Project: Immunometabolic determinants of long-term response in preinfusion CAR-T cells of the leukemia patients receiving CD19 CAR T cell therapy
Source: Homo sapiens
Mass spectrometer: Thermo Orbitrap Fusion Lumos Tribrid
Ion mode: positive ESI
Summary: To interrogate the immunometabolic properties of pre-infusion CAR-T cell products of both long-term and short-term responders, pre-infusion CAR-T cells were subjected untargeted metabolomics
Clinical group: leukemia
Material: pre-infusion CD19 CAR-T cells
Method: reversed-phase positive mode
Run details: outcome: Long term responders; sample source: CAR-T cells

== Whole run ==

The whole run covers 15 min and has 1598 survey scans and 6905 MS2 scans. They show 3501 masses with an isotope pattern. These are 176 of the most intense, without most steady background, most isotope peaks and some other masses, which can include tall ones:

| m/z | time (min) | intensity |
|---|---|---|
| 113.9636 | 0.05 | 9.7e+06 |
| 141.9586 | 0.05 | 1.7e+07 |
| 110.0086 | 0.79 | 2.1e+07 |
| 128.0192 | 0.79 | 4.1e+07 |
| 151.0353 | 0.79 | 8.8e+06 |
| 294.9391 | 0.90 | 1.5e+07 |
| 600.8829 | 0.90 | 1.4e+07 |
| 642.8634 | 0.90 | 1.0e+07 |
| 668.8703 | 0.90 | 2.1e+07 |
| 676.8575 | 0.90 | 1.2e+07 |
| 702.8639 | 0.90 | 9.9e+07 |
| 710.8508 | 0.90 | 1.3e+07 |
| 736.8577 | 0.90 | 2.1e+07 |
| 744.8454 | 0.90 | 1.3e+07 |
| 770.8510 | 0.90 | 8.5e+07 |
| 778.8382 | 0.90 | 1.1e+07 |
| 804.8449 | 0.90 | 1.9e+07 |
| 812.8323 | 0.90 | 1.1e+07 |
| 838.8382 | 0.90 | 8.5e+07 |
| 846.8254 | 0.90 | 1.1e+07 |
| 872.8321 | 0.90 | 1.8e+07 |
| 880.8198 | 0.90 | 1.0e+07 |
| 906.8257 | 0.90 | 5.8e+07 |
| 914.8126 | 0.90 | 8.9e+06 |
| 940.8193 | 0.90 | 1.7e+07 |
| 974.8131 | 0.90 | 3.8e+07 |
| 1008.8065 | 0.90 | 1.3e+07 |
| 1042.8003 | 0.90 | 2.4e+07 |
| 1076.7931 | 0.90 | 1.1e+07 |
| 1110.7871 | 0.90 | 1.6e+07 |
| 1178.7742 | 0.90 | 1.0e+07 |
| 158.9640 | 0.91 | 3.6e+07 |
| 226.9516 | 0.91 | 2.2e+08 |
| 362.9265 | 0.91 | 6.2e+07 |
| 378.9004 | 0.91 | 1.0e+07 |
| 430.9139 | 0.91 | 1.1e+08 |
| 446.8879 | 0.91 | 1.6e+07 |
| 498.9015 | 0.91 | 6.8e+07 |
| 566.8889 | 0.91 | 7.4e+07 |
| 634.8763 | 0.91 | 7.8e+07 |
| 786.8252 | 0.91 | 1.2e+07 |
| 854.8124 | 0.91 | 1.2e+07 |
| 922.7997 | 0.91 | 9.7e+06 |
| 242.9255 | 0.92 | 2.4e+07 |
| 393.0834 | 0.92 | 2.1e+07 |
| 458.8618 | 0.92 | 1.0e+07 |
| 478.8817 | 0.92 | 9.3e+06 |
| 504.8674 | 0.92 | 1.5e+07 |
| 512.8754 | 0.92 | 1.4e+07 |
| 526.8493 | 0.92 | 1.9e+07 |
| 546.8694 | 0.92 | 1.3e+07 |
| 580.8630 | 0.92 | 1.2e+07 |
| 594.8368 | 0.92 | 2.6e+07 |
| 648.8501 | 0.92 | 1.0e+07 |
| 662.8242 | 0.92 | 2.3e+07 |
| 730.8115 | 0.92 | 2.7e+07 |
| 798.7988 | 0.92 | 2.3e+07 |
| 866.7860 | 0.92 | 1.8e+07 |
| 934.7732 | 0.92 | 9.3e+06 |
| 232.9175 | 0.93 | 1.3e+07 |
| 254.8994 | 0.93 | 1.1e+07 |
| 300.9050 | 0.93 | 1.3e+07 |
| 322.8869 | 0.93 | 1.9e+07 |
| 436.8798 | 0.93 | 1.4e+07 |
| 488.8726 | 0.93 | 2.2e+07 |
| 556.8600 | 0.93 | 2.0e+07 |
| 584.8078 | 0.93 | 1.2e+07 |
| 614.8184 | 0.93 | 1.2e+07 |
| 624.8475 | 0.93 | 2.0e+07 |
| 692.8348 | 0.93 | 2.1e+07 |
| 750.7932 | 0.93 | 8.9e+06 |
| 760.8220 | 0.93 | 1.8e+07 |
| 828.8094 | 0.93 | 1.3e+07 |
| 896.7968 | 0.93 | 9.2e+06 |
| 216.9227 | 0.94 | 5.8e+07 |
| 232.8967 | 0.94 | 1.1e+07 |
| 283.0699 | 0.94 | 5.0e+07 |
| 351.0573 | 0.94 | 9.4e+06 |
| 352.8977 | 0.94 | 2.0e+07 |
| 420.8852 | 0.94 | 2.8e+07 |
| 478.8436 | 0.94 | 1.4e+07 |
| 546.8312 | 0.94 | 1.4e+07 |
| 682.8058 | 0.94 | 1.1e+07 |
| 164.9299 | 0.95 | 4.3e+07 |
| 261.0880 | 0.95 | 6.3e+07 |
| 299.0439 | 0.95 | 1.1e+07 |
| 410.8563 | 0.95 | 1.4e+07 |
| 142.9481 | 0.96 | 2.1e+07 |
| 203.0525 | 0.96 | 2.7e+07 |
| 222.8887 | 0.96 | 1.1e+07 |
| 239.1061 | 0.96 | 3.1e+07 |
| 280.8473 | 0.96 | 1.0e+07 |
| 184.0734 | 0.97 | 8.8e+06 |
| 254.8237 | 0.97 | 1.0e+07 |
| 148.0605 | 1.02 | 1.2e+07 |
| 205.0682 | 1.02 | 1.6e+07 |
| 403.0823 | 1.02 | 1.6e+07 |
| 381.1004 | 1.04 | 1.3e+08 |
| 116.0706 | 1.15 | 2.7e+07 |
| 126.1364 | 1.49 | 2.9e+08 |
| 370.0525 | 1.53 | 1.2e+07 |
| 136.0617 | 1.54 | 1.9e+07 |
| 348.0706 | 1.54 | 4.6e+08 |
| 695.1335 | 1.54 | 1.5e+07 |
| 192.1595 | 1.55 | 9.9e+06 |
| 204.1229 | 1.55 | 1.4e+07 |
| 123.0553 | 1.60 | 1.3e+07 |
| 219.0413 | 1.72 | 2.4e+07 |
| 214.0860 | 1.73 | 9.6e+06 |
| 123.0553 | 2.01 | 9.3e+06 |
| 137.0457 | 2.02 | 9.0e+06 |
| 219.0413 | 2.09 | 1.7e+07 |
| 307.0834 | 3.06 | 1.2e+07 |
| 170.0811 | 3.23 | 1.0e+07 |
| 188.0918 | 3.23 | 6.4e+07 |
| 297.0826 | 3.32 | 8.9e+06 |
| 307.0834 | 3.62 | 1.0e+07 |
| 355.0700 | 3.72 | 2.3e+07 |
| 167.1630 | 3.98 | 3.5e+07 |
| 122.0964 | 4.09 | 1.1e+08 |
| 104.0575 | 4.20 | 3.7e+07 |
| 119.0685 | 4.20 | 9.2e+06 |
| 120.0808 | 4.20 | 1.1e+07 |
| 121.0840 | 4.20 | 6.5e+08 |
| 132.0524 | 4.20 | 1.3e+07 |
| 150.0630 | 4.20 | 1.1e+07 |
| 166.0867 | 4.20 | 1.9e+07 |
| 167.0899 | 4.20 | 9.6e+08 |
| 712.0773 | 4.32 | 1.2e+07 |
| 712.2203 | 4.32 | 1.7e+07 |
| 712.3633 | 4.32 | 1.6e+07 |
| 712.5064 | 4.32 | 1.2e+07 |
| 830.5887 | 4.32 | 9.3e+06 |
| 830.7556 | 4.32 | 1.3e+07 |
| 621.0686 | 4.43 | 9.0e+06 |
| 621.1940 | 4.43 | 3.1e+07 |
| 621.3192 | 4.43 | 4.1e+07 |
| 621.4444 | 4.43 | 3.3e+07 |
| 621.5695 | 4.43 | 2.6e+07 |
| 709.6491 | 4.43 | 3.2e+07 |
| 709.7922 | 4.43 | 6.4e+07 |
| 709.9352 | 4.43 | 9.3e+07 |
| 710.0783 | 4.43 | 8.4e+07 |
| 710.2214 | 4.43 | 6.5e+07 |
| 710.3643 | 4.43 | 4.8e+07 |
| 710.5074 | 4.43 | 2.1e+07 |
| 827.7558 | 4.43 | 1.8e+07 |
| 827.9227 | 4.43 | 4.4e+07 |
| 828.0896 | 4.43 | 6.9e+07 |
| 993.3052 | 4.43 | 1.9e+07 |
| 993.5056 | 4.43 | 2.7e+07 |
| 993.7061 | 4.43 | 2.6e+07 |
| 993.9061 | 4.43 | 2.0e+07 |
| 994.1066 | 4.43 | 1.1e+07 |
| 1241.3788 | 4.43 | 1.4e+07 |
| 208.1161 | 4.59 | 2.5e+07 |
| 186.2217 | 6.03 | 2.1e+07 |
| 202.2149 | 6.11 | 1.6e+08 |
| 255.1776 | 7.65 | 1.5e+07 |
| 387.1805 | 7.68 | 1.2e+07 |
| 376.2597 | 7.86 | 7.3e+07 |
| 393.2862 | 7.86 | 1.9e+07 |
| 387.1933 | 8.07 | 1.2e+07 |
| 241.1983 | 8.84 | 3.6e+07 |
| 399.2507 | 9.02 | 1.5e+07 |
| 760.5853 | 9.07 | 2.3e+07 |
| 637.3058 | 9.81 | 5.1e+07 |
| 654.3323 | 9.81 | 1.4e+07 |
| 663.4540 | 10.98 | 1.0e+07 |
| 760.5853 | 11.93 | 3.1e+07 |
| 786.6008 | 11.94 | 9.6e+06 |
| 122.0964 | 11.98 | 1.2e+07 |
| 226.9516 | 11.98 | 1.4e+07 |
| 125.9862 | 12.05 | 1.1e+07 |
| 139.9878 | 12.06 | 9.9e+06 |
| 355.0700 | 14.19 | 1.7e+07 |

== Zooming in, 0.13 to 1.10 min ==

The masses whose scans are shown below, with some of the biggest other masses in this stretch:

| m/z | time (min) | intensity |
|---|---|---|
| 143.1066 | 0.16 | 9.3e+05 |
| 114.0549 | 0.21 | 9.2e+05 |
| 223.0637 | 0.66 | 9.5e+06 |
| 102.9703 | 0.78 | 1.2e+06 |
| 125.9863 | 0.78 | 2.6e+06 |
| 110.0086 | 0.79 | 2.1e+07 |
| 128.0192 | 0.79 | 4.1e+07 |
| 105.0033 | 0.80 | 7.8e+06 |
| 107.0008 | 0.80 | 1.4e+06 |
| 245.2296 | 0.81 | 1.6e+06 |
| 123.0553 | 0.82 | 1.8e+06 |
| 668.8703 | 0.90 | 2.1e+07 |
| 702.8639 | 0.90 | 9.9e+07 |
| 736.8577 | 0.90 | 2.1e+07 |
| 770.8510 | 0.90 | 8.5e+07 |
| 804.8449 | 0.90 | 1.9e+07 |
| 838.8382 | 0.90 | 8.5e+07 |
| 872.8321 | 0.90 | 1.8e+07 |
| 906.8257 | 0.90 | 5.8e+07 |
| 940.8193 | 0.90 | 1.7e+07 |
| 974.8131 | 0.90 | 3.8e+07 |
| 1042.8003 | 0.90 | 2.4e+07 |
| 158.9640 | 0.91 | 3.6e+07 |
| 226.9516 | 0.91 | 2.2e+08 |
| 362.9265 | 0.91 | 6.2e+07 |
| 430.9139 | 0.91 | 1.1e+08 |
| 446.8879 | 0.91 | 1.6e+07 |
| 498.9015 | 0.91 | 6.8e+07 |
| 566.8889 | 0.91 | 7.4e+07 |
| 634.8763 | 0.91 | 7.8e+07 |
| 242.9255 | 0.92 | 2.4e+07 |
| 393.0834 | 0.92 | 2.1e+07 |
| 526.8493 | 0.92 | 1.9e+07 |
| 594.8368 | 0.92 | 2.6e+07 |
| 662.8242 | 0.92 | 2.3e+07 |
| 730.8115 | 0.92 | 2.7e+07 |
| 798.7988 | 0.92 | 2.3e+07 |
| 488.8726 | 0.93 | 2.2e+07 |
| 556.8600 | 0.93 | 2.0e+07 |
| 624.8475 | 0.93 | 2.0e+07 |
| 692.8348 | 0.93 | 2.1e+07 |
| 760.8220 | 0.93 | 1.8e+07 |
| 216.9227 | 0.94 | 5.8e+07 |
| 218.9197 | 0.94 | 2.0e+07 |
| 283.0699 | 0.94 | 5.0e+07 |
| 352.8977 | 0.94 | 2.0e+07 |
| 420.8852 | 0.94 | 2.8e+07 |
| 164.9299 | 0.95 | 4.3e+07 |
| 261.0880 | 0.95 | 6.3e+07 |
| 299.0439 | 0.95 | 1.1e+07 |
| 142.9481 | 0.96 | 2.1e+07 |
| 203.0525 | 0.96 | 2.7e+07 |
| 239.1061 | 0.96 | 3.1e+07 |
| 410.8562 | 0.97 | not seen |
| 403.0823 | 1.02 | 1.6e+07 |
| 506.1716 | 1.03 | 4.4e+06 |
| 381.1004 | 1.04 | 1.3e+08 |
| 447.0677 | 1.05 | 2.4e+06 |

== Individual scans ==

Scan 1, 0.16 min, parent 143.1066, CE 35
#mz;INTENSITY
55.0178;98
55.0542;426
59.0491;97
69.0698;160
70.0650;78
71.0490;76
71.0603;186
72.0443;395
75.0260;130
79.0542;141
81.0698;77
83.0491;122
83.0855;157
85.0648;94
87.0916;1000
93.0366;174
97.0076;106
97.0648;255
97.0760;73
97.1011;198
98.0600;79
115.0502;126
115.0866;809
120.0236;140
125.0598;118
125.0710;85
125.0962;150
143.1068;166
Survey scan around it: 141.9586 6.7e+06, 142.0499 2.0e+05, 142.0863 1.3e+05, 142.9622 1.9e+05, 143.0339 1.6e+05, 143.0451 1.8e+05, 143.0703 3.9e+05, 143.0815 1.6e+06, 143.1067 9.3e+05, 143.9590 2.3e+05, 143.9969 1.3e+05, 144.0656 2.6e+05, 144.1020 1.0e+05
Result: C8H15O2+; most likely C8H14O2 as [M+H]+. No structure assigned. Much of the strong signal is not assigned to this ion. The spectrum may be mixed.

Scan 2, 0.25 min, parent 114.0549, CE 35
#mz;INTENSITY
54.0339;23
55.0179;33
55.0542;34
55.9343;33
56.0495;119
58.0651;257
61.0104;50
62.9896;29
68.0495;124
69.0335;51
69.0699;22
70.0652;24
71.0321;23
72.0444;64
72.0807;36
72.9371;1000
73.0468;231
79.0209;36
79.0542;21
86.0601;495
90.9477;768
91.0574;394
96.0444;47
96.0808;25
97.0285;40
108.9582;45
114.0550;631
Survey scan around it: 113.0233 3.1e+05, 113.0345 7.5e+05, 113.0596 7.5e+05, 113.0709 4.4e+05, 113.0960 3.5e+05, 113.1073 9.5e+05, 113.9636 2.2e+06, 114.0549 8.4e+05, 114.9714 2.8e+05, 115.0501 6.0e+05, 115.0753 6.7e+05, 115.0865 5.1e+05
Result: Ion formula C5H8NO2+; adduct and structure open. This scan alone may not settle the call. The spectrum may be mixed.

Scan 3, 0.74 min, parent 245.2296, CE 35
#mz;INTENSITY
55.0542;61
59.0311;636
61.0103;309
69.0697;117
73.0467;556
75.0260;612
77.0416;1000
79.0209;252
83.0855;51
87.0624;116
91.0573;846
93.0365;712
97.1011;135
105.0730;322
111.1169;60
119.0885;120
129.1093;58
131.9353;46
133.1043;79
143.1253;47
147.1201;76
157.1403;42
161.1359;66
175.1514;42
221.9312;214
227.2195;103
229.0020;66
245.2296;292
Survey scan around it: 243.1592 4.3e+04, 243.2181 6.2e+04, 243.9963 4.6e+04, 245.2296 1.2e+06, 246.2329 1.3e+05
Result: Precursor loses H2O to 227.2195. No confident formula. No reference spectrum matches.

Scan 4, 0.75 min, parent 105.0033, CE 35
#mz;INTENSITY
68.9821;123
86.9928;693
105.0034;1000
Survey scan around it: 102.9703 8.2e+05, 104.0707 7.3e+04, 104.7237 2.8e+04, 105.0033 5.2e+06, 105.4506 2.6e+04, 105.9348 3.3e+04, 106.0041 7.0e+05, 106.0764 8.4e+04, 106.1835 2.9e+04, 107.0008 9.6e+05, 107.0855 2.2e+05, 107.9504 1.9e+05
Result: Reads as magnesium adduct ion (MgCH5O4+).

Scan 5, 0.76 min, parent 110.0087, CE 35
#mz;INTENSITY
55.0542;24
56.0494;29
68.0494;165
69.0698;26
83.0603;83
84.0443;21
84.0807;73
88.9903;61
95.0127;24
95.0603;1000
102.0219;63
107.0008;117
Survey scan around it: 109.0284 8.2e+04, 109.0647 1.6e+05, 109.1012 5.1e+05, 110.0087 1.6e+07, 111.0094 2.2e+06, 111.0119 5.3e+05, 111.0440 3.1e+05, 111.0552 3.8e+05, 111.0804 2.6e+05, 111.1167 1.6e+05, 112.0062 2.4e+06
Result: Reads as magnesium adduct ion (MgC3H4NO2+). This scan alone may not settle the call.

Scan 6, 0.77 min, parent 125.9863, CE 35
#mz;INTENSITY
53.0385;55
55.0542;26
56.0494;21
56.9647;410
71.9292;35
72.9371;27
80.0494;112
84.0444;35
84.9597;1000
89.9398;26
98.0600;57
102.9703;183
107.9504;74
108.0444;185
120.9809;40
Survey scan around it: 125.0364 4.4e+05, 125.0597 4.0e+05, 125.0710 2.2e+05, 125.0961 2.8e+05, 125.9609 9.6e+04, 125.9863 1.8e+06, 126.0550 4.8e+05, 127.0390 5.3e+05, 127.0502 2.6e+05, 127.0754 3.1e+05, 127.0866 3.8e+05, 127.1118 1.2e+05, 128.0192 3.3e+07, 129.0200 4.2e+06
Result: Reads as calcium adduct ion (CaC3H4NO2+).

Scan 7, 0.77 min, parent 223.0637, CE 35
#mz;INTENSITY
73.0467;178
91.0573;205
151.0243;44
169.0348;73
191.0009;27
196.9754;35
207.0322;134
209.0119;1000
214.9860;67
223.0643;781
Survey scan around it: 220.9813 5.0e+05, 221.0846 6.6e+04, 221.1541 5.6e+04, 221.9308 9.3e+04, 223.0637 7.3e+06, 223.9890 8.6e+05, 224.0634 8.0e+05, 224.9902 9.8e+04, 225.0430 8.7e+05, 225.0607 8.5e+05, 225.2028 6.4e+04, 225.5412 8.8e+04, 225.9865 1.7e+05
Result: Likely metal adduct ion.

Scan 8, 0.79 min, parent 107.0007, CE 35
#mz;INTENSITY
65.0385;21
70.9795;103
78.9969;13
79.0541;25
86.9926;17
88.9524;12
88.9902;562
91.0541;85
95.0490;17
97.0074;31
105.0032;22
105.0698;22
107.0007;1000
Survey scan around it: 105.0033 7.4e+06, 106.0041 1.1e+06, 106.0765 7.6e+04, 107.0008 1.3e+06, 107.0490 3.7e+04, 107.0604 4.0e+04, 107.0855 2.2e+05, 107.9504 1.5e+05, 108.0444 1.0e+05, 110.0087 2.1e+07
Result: Precursor loses H2O to 88.9902, 2 H2O to 70.9795. No confident formula. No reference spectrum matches.

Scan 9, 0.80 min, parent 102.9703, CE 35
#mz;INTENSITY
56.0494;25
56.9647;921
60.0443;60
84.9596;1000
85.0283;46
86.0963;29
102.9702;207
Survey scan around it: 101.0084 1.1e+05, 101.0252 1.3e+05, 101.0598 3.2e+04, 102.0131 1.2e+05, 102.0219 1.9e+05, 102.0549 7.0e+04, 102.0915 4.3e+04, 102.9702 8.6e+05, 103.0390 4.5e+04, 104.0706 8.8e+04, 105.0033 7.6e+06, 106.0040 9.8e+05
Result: Likely inorganic or metal-containing ion. This scan alone may not settle the call.

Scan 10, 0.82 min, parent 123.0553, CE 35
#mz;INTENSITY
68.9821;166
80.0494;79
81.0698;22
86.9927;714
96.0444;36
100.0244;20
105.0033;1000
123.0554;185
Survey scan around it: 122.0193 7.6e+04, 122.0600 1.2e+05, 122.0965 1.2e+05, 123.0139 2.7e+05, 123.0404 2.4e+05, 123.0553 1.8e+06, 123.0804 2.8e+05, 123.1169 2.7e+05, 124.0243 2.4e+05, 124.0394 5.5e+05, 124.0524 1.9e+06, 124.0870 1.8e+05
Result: Ion formula C6H7N2O+; adduct and structure open. Much of the strong signal is not assigned to this ion.

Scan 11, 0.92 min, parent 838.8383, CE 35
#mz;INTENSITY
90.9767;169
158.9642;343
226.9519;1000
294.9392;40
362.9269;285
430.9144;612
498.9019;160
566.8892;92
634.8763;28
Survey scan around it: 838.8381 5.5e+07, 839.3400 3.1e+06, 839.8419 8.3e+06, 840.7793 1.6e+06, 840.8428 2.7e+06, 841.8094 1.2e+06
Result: Likely salt cluster ion. This scan alone may not settle the call.

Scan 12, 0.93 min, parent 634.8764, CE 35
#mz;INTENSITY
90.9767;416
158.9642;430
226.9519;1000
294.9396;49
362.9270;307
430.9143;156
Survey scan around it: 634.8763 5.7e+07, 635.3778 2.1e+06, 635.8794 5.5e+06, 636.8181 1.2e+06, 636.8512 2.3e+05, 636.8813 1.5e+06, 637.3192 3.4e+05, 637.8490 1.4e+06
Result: Likely salt cluster ion.

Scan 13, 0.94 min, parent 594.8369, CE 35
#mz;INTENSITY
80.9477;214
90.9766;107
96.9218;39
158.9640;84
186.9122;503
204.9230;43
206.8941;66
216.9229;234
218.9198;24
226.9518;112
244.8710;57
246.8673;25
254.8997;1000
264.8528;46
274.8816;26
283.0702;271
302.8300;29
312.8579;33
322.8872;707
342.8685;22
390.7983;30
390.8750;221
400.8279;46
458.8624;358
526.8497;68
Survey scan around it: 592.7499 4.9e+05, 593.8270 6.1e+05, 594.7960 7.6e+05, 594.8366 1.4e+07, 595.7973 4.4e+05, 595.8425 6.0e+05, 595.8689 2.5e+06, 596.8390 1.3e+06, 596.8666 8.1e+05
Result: Likely inorganic or metal-containing ion.

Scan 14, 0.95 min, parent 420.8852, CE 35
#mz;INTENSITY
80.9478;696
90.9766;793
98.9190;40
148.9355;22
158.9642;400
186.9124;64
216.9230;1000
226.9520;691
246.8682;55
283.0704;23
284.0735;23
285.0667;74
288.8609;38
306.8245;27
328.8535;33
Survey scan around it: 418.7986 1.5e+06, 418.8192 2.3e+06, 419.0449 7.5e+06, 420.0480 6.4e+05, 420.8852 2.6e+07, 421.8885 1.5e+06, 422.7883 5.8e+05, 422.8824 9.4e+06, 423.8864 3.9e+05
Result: Likely inorganic or metal-containing ion.

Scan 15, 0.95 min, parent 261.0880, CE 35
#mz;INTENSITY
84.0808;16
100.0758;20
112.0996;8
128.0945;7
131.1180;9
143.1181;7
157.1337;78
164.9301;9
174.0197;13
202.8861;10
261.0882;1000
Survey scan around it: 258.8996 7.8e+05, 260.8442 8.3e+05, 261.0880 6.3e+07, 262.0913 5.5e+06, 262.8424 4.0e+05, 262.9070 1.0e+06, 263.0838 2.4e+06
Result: [M+Na]+ of C8H18N2O4S: 4-(2-Hydroxyethyl)-1-piperazineethanesulfonic acid, O=S(=O)(O)CCN1CCN(CCO)CC1, or an isomer much like it. Likely class: Diazinanes.
Ranked candidates for C8H18N2O4S [M+Na]+: 4-(2-Hydroxyethyl)-1-piperazineethanesulfonic acid, O=S(=O)(O)CCN1CCN(CCO)CC1, p=0.49; other, p=0.51
Peak formulas, by exact mass: 84.0808 C5H10N+ (C3H8NNaO4S lost); 100.0758 C5H10NO+ (C3H8NNaO3S lost); 131.1180 C6H15N2O+ (C2H3NaO3S lost); 143.1181 C7H15N2O+ (CH3NaO3S lost); 157.1337 C8H17N2O+ (HNaO3S lost); 174.0197 C4H9NNaO3S+ (C4H9NO lost); 261.0882 C8H18N2NaO4S+ precursor

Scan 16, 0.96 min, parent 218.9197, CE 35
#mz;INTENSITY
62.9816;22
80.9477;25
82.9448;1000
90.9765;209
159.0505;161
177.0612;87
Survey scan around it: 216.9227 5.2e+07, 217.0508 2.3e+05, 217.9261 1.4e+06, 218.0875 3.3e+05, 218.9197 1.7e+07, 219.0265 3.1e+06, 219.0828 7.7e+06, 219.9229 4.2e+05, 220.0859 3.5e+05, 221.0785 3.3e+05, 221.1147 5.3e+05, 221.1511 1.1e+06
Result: Best ion formula, uncertain: C3HCl2F3NaO2+.
Ranked candidates for C3HCl2F3O2 [M+Na]+: dichloromethyl 2,2,2-trifluoroacetate, O=C(OC(Cl)Cl)C(F)(F)F, p=0.36; other, p=0.64
Peak formulas, by exact mass: 82.9448 CHCl2+ (C2F3NaO2 lost)

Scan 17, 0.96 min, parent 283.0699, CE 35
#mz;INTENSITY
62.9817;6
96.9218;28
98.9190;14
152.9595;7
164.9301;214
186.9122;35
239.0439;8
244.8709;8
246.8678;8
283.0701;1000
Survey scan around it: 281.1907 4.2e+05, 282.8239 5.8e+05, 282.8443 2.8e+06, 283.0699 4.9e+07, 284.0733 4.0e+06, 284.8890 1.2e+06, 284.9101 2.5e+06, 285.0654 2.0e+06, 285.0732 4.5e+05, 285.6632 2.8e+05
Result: Elutes with scan 15, and the two masses fit one molecule, C8H18N2O4S, as [M+Na]+ there and [M+2Na-H]+ here. From this scan alone: Likely inorganic or metal-containing ion.

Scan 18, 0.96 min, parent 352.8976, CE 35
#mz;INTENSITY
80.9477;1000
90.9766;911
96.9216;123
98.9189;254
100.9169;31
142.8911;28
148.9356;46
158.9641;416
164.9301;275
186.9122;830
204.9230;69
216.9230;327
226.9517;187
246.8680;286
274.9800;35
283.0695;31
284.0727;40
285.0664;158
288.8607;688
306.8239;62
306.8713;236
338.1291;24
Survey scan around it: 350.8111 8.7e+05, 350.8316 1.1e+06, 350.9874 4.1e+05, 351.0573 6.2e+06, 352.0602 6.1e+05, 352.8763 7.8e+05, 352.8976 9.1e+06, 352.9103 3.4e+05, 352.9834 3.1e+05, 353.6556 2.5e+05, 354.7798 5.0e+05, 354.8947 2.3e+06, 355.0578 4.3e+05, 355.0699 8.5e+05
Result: Likely inorganic or metal-containing ion.

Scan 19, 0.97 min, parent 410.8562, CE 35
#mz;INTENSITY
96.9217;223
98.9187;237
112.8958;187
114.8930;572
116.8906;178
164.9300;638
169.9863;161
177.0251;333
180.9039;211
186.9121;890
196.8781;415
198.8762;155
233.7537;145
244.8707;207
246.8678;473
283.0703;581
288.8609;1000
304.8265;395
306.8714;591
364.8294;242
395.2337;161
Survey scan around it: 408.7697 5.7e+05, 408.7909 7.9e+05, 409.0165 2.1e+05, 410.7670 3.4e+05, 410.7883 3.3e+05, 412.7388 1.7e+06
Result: Likely inorganic or metal-containing ion.

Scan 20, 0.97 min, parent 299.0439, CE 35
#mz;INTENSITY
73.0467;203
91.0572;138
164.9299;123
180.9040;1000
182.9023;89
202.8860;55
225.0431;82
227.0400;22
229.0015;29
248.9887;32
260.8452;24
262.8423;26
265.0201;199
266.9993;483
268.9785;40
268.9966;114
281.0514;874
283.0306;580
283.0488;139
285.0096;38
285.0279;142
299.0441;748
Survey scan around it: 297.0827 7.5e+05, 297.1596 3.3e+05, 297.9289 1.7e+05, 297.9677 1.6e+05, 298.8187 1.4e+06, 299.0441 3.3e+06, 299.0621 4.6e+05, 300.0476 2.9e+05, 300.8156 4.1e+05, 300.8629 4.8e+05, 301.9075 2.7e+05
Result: Ion formula C8H17KN2NaO4S+; adduct and structure open. This ion alone may not settle the call. Much of the strong signal is not assigned to this ion.

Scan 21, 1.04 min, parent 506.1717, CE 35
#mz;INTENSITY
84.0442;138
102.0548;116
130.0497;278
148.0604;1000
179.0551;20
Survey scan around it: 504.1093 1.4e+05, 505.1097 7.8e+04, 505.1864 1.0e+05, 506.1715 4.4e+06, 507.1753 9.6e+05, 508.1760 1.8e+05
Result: Low-mass fragments fit 148.0604 C5H10NO4+, 130.0497 C5H8NO3+, 102.0548 C4H8NO2+, 84.0442 C4H6NO+. Ranked ion formulas (unconfirmed): C17H32NO16+ 0.86. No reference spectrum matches.

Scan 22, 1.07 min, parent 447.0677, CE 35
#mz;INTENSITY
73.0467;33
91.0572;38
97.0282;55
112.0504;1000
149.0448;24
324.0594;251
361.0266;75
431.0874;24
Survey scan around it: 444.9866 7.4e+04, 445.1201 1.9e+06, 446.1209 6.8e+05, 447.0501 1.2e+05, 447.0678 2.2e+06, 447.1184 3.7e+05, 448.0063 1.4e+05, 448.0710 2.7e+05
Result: [M+H]+ of C11H20N4O11P2; probably Cdp-ethanolamine, NCCOP(=O)(O)OP(=O)(O)OCC1OC(n2ccc(N)nc2=O)C(O)C1O or a near isomer.
Ranked candidates for C11H20N4O11P2 [M+H]+: Cdp-ethanolamine, NCCOP(=O)(O)OP(=O)(O)OCC1OC(n2ccc(N)nc2=O)C(O)C1O, p=0.12; other, p=0.88
Peak formulas, by exact mass: 97.0282 C5H5O2+; 112.0504 C4H6N3O+; 324.0594 C9H15N3O8P+ (C2H6NO3P lost)

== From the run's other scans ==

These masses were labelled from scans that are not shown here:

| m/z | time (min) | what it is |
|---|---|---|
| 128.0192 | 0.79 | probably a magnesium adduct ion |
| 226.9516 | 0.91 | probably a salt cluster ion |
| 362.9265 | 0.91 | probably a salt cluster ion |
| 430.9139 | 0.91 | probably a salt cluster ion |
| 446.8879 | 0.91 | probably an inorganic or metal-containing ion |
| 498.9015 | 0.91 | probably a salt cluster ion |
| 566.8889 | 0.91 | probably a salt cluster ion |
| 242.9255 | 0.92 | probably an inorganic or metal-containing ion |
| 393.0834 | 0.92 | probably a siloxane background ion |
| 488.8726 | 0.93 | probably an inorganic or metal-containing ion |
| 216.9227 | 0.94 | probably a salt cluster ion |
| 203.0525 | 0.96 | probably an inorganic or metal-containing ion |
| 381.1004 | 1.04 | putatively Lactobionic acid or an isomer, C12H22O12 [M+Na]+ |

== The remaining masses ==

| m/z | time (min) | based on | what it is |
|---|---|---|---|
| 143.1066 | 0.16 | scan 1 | probably C8H14O2 [M+H]+ (the spectrum may be mixed) |
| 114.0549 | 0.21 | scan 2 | probably C5H8NO2+ (the spectrum may be mixed) |
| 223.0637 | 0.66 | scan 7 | probably a metal adduct ion |
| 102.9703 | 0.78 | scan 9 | probably an inorganic or metal-containing ion |
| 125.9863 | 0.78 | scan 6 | probably a calcium adduct ion |
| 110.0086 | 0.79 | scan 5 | probably a magnesium adduct ion |
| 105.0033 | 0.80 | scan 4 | probably a magnesium adduct ion |
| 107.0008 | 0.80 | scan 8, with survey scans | probably an isotope peak of 105.0033 |
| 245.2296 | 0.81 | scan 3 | no label |
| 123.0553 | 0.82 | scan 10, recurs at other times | probably C6H7N2O+ (the spectrum may be mixed) (perhaps background, or a peak's tail) |
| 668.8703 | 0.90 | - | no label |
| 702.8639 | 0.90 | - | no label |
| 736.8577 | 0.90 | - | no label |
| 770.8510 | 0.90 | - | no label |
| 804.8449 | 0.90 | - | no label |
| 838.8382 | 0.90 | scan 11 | probably a salt cluster ion |
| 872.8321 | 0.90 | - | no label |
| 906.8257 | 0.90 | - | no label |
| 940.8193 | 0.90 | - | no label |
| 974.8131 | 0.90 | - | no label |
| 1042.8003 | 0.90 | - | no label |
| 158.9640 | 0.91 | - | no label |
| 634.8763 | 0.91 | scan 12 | probably a salt cluster ion |
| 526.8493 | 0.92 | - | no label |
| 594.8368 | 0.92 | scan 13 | probably an inorganic or metal-containing ion |
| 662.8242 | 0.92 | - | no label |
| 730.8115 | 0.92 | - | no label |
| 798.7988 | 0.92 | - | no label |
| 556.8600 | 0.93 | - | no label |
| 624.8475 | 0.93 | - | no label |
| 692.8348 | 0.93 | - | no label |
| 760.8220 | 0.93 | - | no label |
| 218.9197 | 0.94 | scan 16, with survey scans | probably an isotope peak of 216.9227, and not the ion that its scan alone suggests |
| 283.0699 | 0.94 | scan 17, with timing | probably [M+2Na-H]+ of the molecule that gives 261.0880 (C8H18N2O4S), usually a lab contaminant |
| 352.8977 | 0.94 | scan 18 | probably an inorganic or metal-containing ion |
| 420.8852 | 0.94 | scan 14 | probably an inorganic or metal-containing ion |
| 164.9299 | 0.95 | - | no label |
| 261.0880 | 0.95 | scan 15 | 4-(2-Hydroxyethyl)-1-piperazineethanesulfonic acid or an isomer, C8H18N2O4S [M+Na]+, usually a lab contaminant |
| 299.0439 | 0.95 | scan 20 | probably C8H17KN2NaO4S+ (the spectrum may be mixed) |
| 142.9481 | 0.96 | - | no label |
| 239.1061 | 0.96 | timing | probably [M+H]+ of the molecule that gives 261.0880 (C8H18N2O4S), usually a lab contaminant |
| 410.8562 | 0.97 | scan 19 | probably an inorganic or metal-containing ion (not in the survey scan, so doubtful) |
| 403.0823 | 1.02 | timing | probably [M+2Na-H]+ of the molecule that gives 381.1004 (putatively Lactobionic acid or an isomer) |
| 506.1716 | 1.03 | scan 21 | no label |
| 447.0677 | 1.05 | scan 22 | likely Cdp-ethanolamine or an isomer, C11H20N4O11P2 [M+H]+ |

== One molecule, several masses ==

- At 0.95 min, 3 masses probably come from one molecule, 4-(2-Hydroxyethyl)-1-piperazineethanesulfonic acid or an isomer (C8H18N2O4S), usually a lab contaminant: 261.0880 [M+Na]+, 239.1061 [M+H]+ and 283.0699 [M+2Na-H]+.
- At 1.04 min, 2 masses probably come from one molecule, putatively Lactobionic acid or an isomer (C12H22O12): 381.1004 [M+Na]+ and 403.0823 [M+2Na-H]+.